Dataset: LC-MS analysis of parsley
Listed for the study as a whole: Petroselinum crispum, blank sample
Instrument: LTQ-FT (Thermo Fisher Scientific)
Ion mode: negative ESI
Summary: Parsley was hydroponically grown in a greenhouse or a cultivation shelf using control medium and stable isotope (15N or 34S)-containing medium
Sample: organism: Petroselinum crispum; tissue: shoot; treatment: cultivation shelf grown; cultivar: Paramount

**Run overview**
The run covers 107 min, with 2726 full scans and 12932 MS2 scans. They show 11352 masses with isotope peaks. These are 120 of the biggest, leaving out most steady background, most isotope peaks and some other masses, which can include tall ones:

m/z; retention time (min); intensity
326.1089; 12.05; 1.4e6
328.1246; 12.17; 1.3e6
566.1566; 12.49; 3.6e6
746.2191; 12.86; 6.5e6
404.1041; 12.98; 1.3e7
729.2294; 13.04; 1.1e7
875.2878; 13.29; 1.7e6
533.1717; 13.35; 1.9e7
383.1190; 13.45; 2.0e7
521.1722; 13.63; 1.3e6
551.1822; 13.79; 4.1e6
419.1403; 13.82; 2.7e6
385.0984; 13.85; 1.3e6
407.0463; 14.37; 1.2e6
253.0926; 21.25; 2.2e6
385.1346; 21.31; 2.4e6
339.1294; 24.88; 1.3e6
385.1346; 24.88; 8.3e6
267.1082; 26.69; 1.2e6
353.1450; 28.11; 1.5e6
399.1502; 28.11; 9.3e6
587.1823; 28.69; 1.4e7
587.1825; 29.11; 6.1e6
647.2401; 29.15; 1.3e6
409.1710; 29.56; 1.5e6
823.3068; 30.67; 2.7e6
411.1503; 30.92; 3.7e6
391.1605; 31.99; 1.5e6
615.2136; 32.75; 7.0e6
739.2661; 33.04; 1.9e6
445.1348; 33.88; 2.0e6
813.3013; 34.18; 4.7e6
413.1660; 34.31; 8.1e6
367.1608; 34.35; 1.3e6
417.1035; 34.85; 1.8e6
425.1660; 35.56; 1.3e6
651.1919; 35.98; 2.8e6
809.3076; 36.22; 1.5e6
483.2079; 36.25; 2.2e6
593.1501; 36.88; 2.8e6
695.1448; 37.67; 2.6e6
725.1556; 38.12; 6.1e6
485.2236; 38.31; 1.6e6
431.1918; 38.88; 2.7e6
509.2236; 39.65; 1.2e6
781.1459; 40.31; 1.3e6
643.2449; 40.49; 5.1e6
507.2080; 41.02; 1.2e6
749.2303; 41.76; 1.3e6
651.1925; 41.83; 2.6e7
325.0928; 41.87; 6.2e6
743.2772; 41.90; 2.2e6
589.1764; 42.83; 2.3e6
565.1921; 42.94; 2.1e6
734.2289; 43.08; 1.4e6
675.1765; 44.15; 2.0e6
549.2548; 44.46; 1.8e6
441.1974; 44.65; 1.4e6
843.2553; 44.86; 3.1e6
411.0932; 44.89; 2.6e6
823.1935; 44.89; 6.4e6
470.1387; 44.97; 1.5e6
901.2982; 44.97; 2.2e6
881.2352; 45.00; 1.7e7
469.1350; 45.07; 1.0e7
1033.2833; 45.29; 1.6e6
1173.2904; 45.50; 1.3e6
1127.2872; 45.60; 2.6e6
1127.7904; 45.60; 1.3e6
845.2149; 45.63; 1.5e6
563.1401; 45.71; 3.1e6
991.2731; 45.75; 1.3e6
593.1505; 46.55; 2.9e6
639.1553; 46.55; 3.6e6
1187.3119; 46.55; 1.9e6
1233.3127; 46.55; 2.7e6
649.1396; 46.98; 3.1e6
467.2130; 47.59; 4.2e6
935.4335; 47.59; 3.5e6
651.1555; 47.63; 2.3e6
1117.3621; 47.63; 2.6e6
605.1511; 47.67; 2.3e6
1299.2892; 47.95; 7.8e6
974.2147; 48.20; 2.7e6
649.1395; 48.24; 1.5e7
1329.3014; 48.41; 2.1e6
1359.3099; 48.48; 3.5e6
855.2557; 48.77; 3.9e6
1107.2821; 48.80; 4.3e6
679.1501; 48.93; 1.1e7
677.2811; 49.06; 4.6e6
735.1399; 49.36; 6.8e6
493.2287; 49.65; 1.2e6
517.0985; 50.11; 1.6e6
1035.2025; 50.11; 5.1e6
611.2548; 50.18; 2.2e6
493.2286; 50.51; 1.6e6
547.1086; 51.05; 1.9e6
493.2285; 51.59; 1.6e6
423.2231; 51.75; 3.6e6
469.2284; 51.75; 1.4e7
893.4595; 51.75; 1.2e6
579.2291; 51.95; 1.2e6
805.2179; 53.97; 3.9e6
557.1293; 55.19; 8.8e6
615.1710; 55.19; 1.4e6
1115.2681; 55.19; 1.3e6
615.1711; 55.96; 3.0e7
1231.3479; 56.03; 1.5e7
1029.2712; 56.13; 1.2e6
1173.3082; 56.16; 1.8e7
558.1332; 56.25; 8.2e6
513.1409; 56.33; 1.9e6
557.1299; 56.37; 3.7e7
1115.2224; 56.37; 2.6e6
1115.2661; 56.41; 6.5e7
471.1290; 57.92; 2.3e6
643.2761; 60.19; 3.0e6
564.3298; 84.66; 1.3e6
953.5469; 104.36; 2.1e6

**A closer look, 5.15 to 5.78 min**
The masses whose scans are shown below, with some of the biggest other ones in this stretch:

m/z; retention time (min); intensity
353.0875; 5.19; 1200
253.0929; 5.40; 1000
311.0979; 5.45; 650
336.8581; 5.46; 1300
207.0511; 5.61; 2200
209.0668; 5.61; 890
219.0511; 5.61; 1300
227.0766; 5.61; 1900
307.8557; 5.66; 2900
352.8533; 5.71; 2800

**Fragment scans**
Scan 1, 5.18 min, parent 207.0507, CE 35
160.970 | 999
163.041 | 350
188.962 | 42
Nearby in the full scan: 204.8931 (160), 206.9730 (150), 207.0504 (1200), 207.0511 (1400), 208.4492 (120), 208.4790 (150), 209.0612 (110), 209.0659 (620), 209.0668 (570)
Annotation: Tentative composition C7H11O7-. This scan alone may not settle the call. Much of the strong signal is not assigned to this ion.

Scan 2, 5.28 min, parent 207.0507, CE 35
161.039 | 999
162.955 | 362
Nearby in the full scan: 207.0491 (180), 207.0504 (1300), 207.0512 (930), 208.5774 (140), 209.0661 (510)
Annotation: Tentative composition C7H11O7-. This scan alone may not settle the call. Much of the strong signal is not assigned to this ion.

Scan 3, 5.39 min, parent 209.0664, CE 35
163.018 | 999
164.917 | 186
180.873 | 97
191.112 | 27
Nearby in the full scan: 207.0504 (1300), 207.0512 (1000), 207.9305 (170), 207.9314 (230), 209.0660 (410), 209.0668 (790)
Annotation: Tentative composition C7H13O7-. Another ion of the same compound would help confirm this. Much of the strong signal is not assigned to this ion.

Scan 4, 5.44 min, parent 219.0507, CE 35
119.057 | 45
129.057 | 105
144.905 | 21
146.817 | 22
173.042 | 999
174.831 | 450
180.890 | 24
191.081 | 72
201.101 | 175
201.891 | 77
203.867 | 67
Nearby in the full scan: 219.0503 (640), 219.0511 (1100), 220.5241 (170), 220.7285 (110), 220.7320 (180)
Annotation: Tentative composition C8H11O7-.

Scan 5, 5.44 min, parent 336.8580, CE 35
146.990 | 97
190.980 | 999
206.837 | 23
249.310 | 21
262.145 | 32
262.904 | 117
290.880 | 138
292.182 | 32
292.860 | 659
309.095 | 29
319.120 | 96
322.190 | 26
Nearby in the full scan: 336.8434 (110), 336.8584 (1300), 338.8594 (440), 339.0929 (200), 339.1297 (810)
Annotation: Reads as inorganic or metal-containing ion.

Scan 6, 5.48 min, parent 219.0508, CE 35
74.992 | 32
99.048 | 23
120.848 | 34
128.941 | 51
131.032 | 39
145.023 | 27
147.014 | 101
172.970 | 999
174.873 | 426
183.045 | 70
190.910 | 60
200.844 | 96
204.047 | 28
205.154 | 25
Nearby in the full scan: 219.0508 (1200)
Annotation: Tentative composition C8H11O7-. This scan alone may not settle the call. Much of the strong signal is not assigned to this ion.

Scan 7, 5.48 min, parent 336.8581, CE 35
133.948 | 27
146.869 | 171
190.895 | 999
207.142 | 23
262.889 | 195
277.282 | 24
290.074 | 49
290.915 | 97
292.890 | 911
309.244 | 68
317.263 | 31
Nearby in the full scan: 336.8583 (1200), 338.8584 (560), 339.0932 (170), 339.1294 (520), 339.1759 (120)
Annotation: Reads as inorganic or metal-containing ion.

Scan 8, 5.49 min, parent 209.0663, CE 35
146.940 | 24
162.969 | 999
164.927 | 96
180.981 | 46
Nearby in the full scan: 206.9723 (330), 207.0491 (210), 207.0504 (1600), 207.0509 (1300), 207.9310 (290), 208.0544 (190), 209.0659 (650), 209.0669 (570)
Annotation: Tentative composition C7H13O7-. Much of the strong signal is not assigned to this ion.

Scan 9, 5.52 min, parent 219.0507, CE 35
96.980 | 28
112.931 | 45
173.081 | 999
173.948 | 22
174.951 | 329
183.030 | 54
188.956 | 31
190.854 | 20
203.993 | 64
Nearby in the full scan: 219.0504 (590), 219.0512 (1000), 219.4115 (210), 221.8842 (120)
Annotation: Tentative composition C8H11O7-. This scan alone may not settle the call. Much of the strong signal is not assigned to this ion.

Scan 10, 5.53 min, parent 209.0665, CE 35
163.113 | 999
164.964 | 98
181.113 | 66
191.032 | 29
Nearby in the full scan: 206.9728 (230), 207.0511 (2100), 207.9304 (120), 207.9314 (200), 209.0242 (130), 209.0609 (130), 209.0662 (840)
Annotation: Tentative composition C7H13O7-. Much of the strong signal is not assigned to this ion.

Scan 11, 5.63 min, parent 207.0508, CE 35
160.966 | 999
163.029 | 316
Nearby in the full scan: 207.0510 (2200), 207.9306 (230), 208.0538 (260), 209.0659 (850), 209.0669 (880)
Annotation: Tentative composition C7H11O7-. This scan alone may not settle the call. Much of the strong signal is not assigned to this ion.

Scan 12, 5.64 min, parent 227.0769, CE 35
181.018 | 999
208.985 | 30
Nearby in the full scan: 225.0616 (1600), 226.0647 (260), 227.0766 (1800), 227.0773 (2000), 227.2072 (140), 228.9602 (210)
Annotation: Tentative composition C7H15O8-. Another ion of the same compound would help confirm this. Much of the strong signal is not assigned to this ion. The spectrum may be mixed.

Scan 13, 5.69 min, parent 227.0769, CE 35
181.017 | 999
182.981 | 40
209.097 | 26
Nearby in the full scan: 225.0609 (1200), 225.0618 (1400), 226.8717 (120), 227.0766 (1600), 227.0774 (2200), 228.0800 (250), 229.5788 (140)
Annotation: Tentative composition C7H15O8-. Another ion of the same compound would help confirm this. Much of the strong signal is not assigned to this ion.

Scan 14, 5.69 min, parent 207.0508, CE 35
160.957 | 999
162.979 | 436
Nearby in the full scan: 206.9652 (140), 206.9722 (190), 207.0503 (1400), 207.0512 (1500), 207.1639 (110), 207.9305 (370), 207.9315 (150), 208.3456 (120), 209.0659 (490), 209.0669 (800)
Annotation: Tentative composition C7H11O7-. This scan alone may not settle the call. Much of the strong signal is not assigned to this ion. The spectrum may be mixed.

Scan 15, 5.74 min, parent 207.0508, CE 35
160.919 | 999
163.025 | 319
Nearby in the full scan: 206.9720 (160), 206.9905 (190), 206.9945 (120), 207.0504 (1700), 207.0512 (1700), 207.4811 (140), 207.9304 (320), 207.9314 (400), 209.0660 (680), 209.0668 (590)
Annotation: Tentative composition C7H11O7-. Much of the strong signal is not assigned to this ion. The spectrum may be mixed.

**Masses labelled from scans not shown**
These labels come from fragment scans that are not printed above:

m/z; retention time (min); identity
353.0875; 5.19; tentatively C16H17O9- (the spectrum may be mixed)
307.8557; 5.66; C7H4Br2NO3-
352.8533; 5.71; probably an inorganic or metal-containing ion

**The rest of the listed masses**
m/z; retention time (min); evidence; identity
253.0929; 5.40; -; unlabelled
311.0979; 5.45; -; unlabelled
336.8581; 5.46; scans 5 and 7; probably an inorganic or metal-containing ion
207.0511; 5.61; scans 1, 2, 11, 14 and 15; tentatively C7H11O7- (the spectrum may be mixed)
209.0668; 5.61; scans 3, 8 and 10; tentatively C7H13O7- (the spectrum may be mixed)
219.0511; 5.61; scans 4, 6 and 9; tentatively C8H11O7-
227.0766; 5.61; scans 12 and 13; tentatively C7H15O8- (the spectrum may be mixed)